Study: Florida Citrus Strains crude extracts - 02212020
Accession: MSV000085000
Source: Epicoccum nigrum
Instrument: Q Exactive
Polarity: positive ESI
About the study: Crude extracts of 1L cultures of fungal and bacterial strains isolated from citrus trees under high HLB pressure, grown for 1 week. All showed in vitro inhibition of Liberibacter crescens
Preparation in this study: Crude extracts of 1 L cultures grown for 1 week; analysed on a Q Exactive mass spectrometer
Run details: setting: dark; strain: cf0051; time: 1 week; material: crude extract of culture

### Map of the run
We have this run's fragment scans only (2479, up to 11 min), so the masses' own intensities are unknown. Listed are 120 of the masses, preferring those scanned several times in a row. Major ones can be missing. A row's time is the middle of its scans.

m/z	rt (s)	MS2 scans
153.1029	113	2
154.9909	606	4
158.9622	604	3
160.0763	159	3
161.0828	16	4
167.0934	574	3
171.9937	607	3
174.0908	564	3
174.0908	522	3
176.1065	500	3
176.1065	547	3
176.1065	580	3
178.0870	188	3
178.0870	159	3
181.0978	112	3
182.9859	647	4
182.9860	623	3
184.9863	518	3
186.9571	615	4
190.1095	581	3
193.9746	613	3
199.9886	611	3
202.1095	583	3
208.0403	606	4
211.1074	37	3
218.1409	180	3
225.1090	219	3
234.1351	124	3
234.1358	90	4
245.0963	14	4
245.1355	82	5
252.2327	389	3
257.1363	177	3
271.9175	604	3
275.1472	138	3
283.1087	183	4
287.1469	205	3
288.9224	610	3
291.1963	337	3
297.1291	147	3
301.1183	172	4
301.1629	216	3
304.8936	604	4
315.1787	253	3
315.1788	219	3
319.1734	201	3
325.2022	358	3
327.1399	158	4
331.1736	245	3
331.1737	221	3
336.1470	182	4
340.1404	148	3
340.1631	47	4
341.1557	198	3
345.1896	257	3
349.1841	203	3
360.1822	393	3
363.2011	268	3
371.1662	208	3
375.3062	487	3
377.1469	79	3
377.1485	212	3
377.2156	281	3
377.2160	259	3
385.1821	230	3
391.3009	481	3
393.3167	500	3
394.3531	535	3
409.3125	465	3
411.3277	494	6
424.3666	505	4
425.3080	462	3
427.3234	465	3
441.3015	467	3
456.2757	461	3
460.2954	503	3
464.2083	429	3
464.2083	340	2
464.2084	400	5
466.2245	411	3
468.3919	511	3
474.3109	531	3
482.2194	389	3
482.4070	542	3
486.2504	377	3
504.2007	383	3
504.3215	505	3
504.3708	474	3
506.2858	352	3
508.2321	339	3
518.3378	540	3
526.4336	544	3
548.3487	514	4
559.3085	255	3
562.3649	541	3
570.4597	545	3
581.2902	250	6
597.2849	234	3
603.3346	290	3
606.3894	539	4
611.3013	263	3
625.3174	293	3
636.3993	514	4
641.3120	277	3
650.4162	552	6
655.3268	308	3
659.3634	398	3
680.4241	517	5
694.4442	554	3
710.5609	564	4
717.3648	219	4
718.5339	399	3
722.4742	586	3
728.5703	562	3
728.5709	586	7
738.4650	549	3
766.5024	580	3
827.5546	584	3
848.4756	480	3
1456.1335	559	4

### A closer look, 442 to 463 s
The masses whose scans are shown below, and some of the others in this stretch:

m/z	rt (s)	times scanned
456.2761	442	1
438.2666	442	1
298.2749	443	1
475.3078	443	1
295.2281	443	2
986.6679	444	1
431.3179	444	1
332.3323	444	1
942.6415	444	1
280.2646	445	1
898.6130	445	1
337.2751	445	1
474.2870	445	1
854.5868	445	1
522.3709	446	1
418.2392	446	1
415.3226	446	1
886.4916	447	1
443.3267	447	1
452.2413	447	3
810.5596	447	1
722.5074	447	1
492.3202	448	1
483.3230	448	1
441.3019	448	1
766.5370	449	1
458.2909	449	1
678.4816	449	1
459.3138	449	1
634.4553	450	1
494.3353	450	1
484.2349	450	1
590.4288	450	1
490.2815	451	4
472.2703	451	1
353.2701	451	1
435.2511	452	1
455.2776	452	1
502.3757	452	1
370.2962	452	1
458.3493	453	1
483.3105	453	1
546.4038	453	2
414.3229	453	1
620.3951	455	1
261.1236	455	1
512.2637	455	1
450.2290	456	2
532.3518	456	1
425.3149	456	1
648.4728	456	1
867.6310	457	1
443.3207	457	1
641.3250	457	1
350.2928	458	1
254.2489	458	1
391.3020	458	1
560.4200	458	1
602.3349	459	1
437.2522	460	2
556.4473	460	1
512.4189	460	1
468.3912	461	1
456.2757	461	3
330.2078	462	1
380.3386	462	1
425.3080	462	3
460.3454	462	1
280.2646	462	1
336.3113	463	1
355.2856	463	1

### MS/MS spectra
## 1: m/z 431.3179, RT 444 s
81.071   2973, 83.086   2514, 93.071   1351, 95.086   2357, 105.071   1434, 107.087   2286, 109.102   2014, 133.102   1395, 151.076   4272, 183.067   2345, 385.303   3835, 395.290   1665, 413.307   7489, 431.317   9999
Ion formula C27H43O4+; adduct and structure open. Confidence 0.97.
Assigned peaks: 81.071 C6H9+; 83.086 C6H11+; 93.071 C7H9+; 95.086 C7H11+; 105.071 C8H9+; 107.087 C8H11+; 109.102 C8H13+; 133.102 C10H13+; 151.076 C9H11O2+; 183.067 C9H11O4+; 413.307 C27H41O3+ (loss of H2O); 431.317 C27H43O4+ precursor

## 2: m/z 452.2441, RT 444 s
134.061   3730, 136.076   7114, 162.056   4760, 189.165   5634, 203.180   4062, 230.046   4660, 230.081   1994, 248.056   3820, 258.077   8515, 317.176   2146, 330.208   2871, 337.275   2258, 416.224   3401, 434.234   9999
Ion formula C27H34NO5+; adduct and structure open. Confidence 0.97.
Assigned peaks: 134.061 C8H8NO+; 136.076 C8H10NO+; 162.056 C9H8NO2+; 189.165 C14H21+; 203.180 C15H23+; 230.046 C12H8NO4+; 248.056 C12H10NO5+; 258.077 C14H12NO4+; 317.176 C19H25O4+; 330.208 C20H28NO3+; 416.224 C27H30NO3+ (loss of 2 H2O); 434.234 C27H32NO4+ (loss of H2O)

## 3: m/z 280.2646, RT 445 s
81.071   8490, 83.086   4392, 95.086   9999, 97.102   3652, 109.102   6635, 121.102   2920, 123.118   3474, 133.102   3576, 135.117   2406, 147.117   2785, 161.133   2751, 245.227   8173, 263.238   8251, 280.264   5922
Ion formula C18H34NO+; adduct and structure open. Confidence 0.99. Class: Fatty Acyls.
Assigned peaks: 81.071 C6H9+; 83.086 C6H11+; 95.086 C7H11+; 97.102 C7H13+; 109.102 C8H13+; 121.102 C9H13+; 123.118 C9H15+; 133.102 C10H13+; 135.117 C10H15+; 147.117 C11H15+; 245.227 C18H29+ (loss of H2O + NH3); 263.238 C18H31O+ (loss of NH3); 280.264 C18H34NO+ precursor

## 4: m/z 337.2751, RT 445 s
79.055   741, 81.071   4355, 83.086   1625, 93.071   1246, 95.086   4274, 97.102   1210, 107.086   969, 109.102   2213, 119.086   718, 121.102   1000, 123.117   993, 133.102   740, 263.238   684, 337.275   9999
Ion formula C21H37O3+; adduct and structure open. Confidence 1.00.
Assigned peaks: 79.055 C6H7+; 81.071 C6H9+; 83.086 C6H11+; 93.071 C7H9+; 95.086 C7H11+; 97.102 C7H13+; 107.086 C8H11+; 109.102 C8H13+; 119.086 C9H11+; 121.102 C9H13+; 123.117 C9H15+; 133.102 C10H13+; 263.238 C18H31O+ (loss of C3H6O2); 337.275 C21H37O3+ precursor

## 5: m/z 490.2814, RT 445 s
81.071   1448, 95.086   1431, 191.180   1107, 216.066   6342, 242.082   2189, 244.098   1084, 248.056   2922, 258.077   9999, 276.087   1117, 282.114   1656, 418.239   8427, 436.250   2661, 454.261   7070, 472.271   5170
Ion formula C27H40NO7+; adduct and structure open. Confidence 0.99.
Assigned peaks: 81.071 C6H9+; 95.086 C7H11+; 191.180 C14H23+; 216.066 C12H10NO3+; 242.082 C14H12NO3+; 244.098 C14H14NO3+; 248.056 C12H10NO5+; 258.077 C14H12NO4+; 418.239 C27H32NO3+; 436.250 C27H34NO4+ (loss of 3 H2O); 454.261 C27H36NO5+ (loss of 2 H2O); 472.271 C27H38NO6+ (loss of H2O)

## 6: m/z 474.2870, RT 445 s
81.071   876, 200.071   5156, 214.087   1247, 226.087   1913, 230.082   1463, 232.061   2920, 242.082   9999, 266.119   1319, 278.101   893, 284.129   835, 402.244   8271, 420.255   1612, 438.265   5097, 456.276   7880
Ion formula C27H40NO6+; adduct and structure open. Confidence 1.00. Class: Prenol lipids.
Assigned peaks: 81.071 C6H9+; 200.071 C12H10NO2+; 214.087 C13H12NO2+; 226.087 C14H12NO2+; 230.082 C13H12NO3+; 232.061 C12H10NO4+; 242.082 C14H12NO3+; 284.129 C17H18NO3+; 402.244 C27H32NO2+; 420.255 C27H34NO3+ (loss of 3 H2O); 438.265 C27H36NO4+ (loss of 2 H2O); 456.276 C27H38NO5+ (loss of H2O)

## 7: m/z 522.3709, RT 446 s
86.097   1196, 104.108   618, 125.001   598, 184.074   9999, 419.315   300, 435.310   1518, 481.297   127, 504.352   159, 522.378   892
By mass alone: 104.108 C5H14NO+, 86.097 C5H12N+.

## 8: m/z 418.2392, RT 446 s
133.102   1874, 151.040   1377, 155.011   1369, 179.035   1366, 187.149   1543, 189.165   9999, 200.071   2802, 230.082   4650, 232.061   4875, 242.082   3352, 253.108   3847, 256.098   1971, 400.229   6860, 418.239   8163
Ion formula C27H32NO3+; adduct and structure open. Confidence 0.95.
Assigned peaks: 133.102 C10H13+; 151.040 C8H7O3+; 187.149 C14H19+; 189.165 C14H21+; 200.071 C12H10NO2+; 230.082 C13H12NO3+; 242.082 C14H12NO3+; 256.098 C15H14NO3+; 400.229 C27H30NO2+ (loss of H2O); 418.239 C27H32NO3+ precursor

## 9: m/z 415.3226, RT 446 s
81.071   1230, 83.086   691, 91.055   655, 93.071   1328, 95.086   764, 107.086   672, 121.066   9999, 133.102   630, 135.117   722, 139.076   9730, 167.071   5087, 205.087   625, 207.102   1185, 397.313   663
Ion formula C27H43O3+; adduct and structure open. Confidence 1.00.
Assigned peaks: 81.071 C6H9+; 83.086 C6H11+; 91.055 C7H7+; 93.071 C7H9+; 95.086 C7H11+; 107.086 C8H11+; 121.066 C8H9O+; 133.102 C10H13+; 135.117 C10H15+; 139.076 C8H11O2+; 167.071 C9H11O3+; 205.087 C12H13O3+; 207.102 C12H15O3+; 397.313 C27H41O2+ (loss of H2O)

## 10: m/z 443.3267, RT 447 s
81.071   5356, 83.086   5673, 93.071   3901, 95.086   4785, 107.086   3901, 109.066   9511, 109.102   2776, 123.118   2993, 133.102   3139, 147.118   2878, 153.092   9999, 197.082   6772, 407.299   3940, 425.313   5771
By mass alone: 147.118 C11H15+, 133.102 C10H13+, 123.118 C9H15+, 109.102 C8H13+, 109.066 C7H9O+, 107.086 C8H11+, 95.086 C7H11+, 93.071 C7H9+, 83.086 C6H11+, 81.071 C6H9+.

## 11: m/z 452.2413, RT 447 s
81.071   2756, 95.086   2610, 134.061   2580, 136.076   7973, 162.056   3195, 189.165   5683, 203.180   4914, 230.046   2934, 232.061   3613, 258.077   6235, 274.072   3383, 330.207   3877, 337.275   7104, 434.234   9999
By mass alone: 136.076 C8H10NO+, 95.086 C7H11+, 81.071 C6H9+.

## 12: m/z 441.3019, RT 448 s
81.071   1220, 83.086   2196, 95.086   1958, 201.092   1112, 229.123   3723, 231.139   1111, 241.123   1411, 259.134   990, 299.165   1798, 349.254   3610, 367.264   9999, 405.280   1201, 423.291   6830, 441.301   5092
Ion formula C28H41O4+; adduct and structure open. Confidence 0.99.
Assigned peaks: 81.071 C6H9+; 83.086 C6H11+; 95.086 C7H11+; 201.092 C13H13O2+; 229.123 C15H17O2+; 231.139 C15H19O2+; 241.123 C16H17O2+; 259.134 C16H19O3+; 299.165 C19H23O3+; 349.254 C25H33O+ (loss of C3H8O3); 367.264 C25H35O2+ (loss of C3H6O2); 405.280 C28H37O2+ (loss of 2 H2O); 423.291 C28H39O3+ (loss of H2O); 441.301 C28H41O4+ precursor

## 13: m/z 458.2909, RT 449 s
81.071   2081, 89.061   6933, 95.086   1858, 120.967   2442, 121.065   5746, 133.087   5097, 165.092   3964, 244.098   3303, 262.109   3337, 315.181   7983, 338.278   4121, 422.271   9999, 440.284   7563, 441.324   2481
Ion formula C27H40NO5+; adduct and structure open. Confidence 0.93.
Assigned peaks: 81.071 C6H9+; 95.086 C7H11+; 121.065 C8H9O+; 165.092 C10H13O2+; 244.098 C14H14NO3+; 262.109 C14H16NO4+; 422.271 C27H36NO3+ (loss of 2 H2O)

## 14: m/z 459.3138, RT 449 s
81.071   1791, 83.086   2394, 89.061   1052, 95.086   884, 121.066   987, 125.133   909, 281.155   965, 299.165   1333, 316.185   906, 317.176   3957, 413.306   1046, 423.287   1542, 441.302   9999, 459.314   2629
Ion formula C28H43O5+; adduct and structure open. Confidence 1.00.
Assigned peaks: 81.071 C6H9+; 83.086 C6H11+; 95.086 C7H11+; 121.066 C8H9O+; 125.133 C9H17+; 299.165 C19H23O3+; 317.176 C19H25O4+; 413.306 C27H41O3+ (loss of CH2O2); 441.302 C28H41O4+ (loss of H2O); 459.314 C28H43O5+ precursor

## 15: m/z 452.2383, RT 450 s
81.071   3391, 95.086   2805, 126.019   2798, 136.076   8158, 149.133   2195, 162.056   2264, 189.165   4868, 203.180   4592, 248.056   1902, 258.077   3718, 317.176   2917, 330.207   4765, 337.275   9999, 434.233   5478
By mass alone: 149.133 C11H17+, 136.076 C8H10NO+, 126.019 C5H4NO3+, 95.086 C7H11+, 81.071 C6H9+.

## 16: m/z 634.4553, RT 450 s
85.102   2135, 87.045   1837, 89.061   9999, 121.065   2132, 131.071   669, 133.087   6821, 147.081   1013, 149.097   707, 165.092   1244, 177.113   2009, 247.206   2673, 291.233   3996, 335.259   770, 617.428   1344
Neutral formula C33H60O10 ([M+NH4]+); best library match Nonoxynol-9, SMILES CCCCCCCCCc1ccc(OCCOCCOCCOCCOCCOCCOCCOCCOCCO)cc1. Class: Benzenoids > Phenol ethers.
Assigned peaks: 85.102 C6H13+ (*CCCCCC); 87.045 C4H7O2+; 89.061 C4H9O2+ (*CCOCCO); 121.065 C8H9O+; 131.071 C6H11O3+; 133.087 C6H13O3+ (*CCOCCOCCO); 147.081 C10H11O+; 149.097 C10H13O+; 165.092 C10H13O2+; 177.113 C8H17O4+ (*CCOCCOCCOCCO); 247.206 C17H27O+ (*CCOc1ccc(CCCCCCCCC)cc1); 291.233 C19H31O2+ (*CCOCCOc1ccc(CCCCCCCCC)cc1); 335.259 C21H35O3+ (*CCOCCOCCOc1ccc(CCCCCCCCC)cc1); 617.428 C33H61O10+ (loss of NH3)

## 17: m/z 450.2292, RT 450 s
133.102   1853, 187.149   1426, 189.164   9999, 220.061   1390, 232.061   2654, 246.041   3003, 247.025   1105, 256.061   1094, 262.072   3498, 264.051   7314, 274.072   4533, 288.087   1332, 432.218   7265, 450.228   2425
C27H32NO5+; most likely C27H31NO5 as [M+H]+. No structure assigned. Confidence 0.86. Class: Pyridines and derivatives.
Assigned peaks: 133.102 C10H13+; 187.149 C14H19+; 189.164 C14H21+; 220.061 C11H10NO4+; 232.061 C12H10NO4+; 246.041 C12H8NO5+; 256.061 C14H10NO4+; 262.072 C13H12NO5+; 274.072 C14H12NO5+; 288.087 C15H14NO5+; 432.218 C27H30NO4+ (loss of H2O); 450.228 C27H32NO5+ precursor

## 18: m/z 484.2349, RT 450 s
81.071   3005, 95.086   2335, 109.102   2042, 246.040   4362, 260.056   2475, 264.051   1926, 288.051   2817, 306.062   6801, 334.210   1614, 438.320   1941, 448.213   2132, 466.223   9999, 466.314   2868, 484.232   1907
Ion formula C27H34NO7+; adduct and structure open. Confidence 0.94.
Assigned peaks: 81.071 C6H9+; 95.086 C7H11+; 109.102 C8H13+; 246.040 C12H8NO5+; 260.056 C13H10NO5+; 264.051 C12H10NO6+; 288.051 C14H10NO6+; 306.062 C14H12NO7+; 448.213 C27H30NO5+ (loss of 2 H2O); 484.232 C27H34NO7+ precursor

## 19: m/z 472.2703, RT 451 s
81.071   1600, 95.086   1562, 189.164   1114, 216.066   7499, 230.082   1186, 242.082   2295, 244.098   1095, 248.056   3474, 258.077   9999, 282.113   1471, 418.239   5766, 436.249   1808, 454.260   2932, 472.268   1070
Ion formula C27H38NO6+; adduct and structure open. Confidence 1.00.
Assigned peaks: 81.071 C6H9+; 95.086 C7H11+; 189.164 C14H21+; 216.066 C12H10NO3+; 230.082 C13H12NO3+; 242.082 C14H12NO3+; 244.098 C14H14NO3+; 248.056 C12H10NO5+; 258.077 C14H12NO4+; 282.113 C17H16NO3+; 418.239 C27H32NO3+ (loss of 3 H2O); 436.249 C27H34NO4+ (loss of 2 H2O); 454.260 C27H36NO5+ (loss of H2O); 472.268 C27H38NO6+ precursor

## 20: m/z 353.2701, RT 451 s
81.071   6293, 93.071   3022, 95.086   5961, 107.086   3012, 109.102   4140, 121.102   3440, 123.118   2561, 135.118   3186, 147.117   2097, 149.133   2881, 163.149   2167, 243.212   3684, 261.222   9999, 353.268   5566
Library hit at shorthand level: MG 18:3 | C21H36O4 | [M+H]+. Belongs to monoacylglycerol.
Assigned peaks: 81.071 C6H9+; 93.071 C7H9+; 95.086 C7H11+; 107.086 C8H11+; 109.102 C8H13+; 121.102 C9H13+; 123.118 C9H15+; 135.118 C10H15+; 147.117 C11H15+; 149.133 C11H17+; 163.149 C12H19+; 243.212 C18H27+; 261.222 C18H29O+ (loss of C3H8O3); 353.268 C21H37O4+ precursor

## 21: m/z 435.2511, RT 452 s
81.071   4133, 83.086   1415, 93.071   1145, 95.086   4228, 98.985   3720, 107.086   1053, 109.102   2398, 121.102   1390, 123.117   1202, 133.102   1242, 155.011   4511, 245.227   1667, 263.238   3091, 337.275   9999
C21H40O7P+; most likely C21H39O7P as [M+H]+. No structure assigned. Confidence 0.93. Class: Glycerophospholipids.
Assigned peaks: 81.071 C6H9+; 83.086 C6H11+; 93.071 C7H9+; 95.086 C7H11+; 98.985 H4O4P+; 107.086 C8H11+; 109.102 C8H13+; 121.102 C9H13+; 123.117 C9H15+; 133.102 C10H13+; 155.011 C3H8O5P+; 245.227 C18H29+; 263.238 C18H31O+; 337.275 C21H37O3+ (loss of H3PO4)

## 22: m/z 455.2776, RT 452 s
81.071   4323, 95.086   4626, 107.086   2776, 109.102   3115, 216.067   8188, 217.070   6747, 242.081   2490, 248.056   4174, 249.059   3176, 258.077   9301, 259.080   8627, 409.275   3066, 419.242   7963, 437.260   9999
By mass alone: 109.102 C8H13+, 107.086 C8H11+, 95.086 C7H11+, 81.071 C6H9+.

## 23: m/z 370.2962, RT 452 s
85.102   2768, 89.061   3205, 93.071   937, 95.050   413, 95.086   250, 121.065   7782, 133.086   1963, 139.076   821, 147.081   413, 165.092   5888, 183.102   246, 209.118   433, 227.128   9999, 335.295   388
C21H40NO4+; most likely C21H36O4 as [M+NH4]+. No structure assigned. Confidence 0.99. Class: Phenol ethers.
Assigned peaks: 85.102 C6H13+; 93.071 C7H9+; 95.050 C6H7O+; 121.065 C8H9O+; 139.076 C8H11O2+; 147.081 C10H11O+; 165.092 C10H13O2+; 227.128 C12H19O4+
Chance of each structure for C21H36O4 [M+NH4]+: CCCCCCC(C)(C)c1ccc(OCCOCCOCCO)cc1: 29%; not listed: 71%

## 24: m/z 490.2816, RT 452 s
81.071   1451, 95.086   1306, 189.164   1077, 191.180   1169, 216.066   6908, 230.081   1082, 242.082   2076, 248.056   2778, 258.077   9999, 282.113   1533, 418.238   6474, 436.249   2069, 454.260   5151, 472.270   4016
C27H40NO7+; most likely C27H39NO7 as [M+H]+. No structure assigned. Confidence 0.99.
Assigned peaks: 81.071 C6H9+; 95.086 C7H11+; 189.164 C14H21+; 191.180 C14H23+; 216.066 C12H10NO3+; 242.082 C14H12NO3+; 248.056 C12H10NO5+; 258.077 C14H12NO4+; 418.238 C27H32NO3+; 436.249 C27H34NO4+ (loss of 3 H2O); 454.260 C27H36NO5+ (loss of 2 H2O); 472.270 C27H38NO6+ (loss of H2O)

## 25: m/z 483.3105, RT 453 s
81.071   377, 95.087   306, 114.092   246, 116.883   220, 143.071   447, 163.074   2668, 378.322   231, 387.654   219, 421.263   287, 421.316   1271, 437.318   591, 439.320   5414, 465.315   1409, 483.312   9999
Neutral losses: CO2 to 439.320. By mass alone: 143.071 C7H11O3+, 95.087 C7H11+, 81.071 C6H9+.

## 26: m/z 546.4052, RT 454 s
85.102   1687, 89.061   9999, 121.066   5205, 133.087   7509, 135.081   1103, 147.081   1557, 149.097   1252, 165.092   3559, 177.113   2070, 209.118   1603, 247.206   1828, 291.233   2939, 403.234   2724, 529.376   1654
Tentatively CCCCCCCCCc1ccc(OCCOCCOCCOCCOCCOCCOCCO)cc1 or a related isomer (C29H52O8, [M+NH4]+). Confidence 0.52. Class: Benzene and substituted derivatives.
Assigned peaks: 85.102 C6H13+; 121.066 C8H9O+; 135.081 C9H11O+; 147.081 C10H11O+; 149.097 C10H13O+; 165.092 C10H13O2+; 209.118 C12H17O3+; 247.206 C17H27O+; 291.233 C19H31O2+; 403.234 C20H35O8+; 529.376 C29H53O8+ (loss of NH3)
Chance of each structure for C29H52O8 [M+NH4]+: CCCCCCCCCc1ccc(OCCOCCOCCOCCOCCOCCOCCO)cc1: 22%; CCCCCCC(C)(C)c1ccc(OCCOCCOCCOCCOCCOCCOCCO)cc1: 18%; not listed: 60%

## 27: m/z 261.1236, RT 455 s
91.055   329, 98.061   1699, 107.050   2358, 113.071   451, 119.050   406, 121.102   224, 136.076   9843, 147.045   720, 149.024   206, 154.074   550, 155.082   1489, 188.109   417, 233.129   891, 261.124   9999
[M+H]+ of C14H16N2O3. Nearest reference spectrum cyclo(tyrosyl-prolyl), O=C1NC(Cc2ccc(O)cc2)C(=O)N2CCCC12; the fit is partial, so an isomer is as likely. Belongs to Carboxylic acids and derivatives.
Assigned peaks: 98.061 C5H8NO+; 107.050 C7H7O+; 113.071 C5H9N2O+; 119.050 C8H7O+; 136.076 C8H10NO+; 147.045 C9H7O2+; 155.082 C7H11N2O2+; 188.109 C12H14NO+ (loss of C2H3NO2); 233.129 C13H17N2O2+ (loss of CO); 261.124 C14H17N2O3+ precursor

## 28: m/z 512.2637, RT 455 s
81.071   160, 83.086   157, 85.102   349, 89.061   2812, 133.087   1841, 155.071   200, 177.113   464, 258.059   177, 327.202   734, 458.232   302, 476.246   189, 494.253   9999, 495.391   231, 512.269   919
C27H39NNaO7+; most likely C27H39NO7 as [M+Na]+. No structure assigned. This ion alone may not settle the call. Confidence 0.91.
Assigned peaks: 494.253 C27H37NNaO6+ (loss of H2O); 512.269 C27H39NNaO7+ precursor

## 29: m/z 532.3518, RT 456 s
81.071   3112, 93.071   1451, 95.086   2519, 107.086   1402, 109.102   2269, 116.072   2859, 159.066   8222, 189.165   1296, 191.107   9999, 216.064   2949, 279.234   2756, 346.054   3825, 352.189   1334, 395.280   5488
By mass alone: 159.066 C7H11O4+, 116.072 C5H10NO2+, 109.102 C8H13+, 107.086 C8H11+, 95.086 C7H11+, 93.071 C7H9+. Ranked ion formulas (unconfirmed): C27H50NO9+, score 0.12.

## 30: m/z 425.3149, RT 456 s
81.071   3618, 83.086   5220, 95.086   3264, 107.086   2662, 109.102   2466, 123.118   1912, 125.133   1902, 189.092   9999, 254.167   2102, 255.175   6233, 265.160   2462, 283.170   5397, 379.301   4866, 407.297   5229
By mass alone: 125.133 C9H17+, 123.118 C9H15+, 109.102 C8H13+, 107.086 C8H11+, 95.086 C7H11+, 83.086 C6H11+, 81.071 C6H9+.

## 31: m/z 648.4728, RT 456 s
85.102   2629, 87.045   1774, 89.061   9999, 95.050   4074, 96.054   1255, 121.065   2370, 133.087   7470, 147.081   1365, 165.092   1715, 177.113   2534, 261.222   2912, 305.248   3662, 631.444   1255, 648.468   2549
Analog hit: Nonoxynol-9 | CCCCCCCCCc1ccc(OCCOCCOCCOCCOCCOCCOCCOCCOCCO)cc1 | [M+NH4]+ | delta +14.0157 | +CH2. Likely C34H62O10, observed as [M+NH4]+. Likely change: one more CH2 (methylated form or homolog). The link is tentative.
Assigned peaks: 85.102 C6H13+; 87.045 C4H7O2+; 95.050 C6H7O+; 121.065 C8H9O+; 147.081 C10H11O+; 165.092 C10H13O2+; 261.222 C18H29O+; 305.248 C20H33O2+; 631.444 C34H63O10+ (loss of NH3); 648.468 C34H66NO10+ precursor

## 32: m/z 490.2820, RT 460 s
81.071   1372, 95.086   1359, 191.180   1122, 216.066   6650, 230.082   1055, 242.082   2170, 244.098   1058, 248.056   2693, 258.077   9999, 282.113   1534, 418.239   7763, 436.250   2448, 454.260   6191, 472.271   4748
Ion formula C27H40NO7+; adduct and structure open. Confidence 0.99.
Assigned peaks: 81.071 C6H9+; 95.086 C7H11+; 191.180 C14H23+; 216.066 C12H10NO3+; 230.082 C13H12NO3+; 242.082 C14H12NO3+; 244.098 C14H14NO3+; 248.056 C12H10NO5+; 258.077 C14H12NO4+; 418.239 C27H32NO3+; 436.250 C27H34NO4+ (loss of 3 H2O); 454.260 C27H36NO5+ (loss of 2 H2O); 472.271 C27H38NO6+ (loss of H2O)

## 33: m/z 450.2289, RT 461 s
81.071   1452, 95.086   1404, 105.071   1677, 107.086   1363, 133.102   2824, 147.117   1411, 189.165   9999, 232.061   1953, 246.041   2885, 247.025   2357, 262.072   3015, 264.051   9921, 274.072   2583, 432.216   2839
C27H32NO5+; most likely C27H31NO5 as [M+H]+. No structure assigned. Confidence 0.86. Class: Pyridines and derivatives.
Assigned peaks: 81.071 C6H9+; 95.086 C7H11+; 105.071 C8H9+; 107.086 C8H11+; 133.102 C10H13+; 147.117 C11H15+; 189.165 C14H21+; 232.061 C12H10NO4+; 246.041 C12H8NO5+; 262.072 C13H12NO5+; 274.072 C14H12NO5+

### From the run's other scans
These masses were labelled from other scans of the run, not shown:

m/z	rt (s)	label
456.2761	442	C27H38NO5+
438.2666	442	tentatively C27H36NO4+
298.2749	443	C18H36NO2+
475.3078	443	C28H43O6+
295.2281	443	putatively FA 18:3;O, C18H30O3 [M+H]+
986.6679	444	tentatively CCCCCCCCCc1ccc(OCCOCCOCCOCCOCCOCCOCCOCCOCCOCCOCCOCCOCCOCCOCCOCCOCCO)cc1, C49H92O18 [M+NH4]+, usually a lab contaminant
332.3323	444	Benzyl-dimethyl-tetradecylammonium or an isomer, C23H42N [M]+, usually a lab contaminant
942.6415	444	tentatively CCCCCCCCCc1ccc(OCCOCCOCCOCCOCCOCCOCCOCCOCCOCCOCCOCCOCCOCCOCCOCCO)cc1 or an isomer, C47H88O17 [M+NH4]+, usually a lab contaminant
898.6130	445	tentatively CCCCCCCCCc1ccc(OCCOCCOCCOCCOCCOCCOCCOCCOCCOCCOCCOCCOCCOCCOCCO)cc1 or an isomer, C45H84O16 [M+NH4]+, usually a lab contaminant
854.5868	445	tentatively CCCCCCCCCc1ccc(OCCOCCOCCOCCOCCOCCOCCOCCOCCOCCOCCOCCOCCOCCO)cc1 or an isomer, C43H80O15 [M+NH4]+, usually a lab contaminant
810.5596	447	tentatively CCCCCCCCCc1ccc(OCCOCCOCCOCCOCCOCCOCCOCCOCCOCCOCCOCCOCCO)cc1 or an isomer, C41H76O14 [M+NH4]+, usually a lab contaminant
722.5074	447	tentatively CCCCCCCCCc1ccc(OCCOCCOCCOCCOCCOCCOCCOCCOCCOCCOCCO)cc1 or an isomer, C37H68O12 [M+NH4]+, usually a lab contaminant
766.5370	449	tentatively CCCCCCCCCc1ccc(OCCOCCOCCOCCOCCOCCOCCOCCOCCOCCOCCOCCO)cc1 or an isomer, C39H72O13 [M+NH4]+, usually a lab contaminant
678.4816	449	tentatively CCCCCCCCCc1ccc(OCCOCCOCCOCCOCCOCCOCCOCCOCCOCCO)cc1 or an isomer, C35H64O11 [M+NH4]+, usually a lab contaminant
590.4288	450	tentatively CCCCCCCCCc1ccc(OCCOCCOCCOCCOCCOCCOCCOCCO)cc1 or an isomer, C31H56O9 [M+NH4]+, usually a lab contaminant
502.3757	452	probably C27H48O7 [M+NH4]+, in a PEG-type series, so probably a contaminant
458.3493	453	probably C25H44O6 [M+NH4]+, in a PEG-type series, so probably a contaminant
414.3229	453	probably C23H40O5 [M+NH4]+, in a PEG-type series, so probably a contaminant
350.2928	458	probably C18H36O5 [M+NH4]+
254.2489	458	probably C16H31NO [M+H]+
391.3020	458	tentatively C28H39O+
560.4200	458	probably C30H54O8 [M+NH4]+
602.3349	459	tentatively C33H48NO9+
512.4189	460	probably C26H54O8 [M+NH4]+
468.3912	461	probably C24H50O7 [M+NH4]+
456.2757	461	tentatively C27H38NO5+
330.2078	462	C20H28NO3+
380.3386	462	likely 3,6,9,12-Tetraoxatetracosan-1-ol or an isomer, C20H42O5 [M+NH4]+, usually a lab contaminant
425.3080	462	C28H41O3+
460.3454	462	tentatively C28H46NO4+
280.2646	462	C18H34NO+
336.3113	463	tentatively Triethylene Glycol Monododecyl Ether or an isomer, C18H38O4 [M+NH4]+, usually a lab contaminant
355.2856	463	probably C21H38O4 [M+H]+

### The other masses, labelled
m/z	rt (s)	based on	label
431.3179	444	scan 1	C27H43O4+
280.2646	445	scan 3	C18H34NO+
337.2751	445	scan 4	C21H37O3+
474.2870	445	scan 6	C27H40NO6+
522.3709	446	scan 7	unlabelled
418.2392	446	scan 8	C27H32NO3+
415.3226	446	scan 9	C27H43O3+
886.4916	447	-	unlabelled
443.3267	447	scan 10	unlabelled
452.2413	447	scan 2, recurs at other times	C27H34NO5+ (perhaps background, or a peak's tail)
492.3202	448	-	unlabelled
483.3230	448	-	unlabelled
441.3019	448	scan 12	C28H41O4+
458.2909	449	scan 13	C27H40NO5+
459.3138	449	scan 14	C28H43O5+
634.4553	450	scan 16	putatively Nonoxynol-9, C33H60O10 [M+NH4]+, usually a lab contaminant
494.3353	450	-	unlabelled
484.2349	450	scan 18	C27H34NO7+
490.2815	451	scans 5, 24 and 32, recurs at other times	probably C27H39NO7 [M+H]+ (perhaps background, or a peak's tail)
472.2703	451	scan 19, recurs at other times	C27H38NO6+ (perhaps background, or a peak's tail)
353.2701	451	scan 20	putatively MG 18:3, C21H36O4 [M+H]+
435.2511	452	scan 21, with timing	probably C21H39O7P [M+H]+, though it may just be [M+K]+ of the molecule that gives 414.3229 (C23H40O5)
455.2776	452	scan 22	unlabelled
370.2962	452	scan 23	probably C21H36O4 [M+NH4]+, in a PEG-type series, so probably a contaminant
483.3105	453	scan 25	unlabelled
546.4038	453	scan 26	tentatively CCCCCCCCCc1ccc(OCCOCCOCCOCCOCCOCCOCCO)cc1 or an isomer, C29H52O8 [M+NH4]+, usually a lab contaminant
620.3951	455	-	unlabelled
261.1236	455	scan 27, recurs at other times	tentatively cyclo(tyrosyl-prolyl) or an isomer, C14H16N2O3 [M+H]+ (perhaps background, or a peak's tail)
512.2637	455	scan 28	probably C27H39NO7 [M+Na]+
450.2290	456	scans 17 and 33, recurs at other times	probably C27H31NO5 [M+H]+ (perhaps background, or a peak's tail)
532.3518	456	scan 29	unlabelled
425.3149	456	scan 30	unlabelled
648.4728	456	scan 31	probably C34H62O10 [M+NH4]+
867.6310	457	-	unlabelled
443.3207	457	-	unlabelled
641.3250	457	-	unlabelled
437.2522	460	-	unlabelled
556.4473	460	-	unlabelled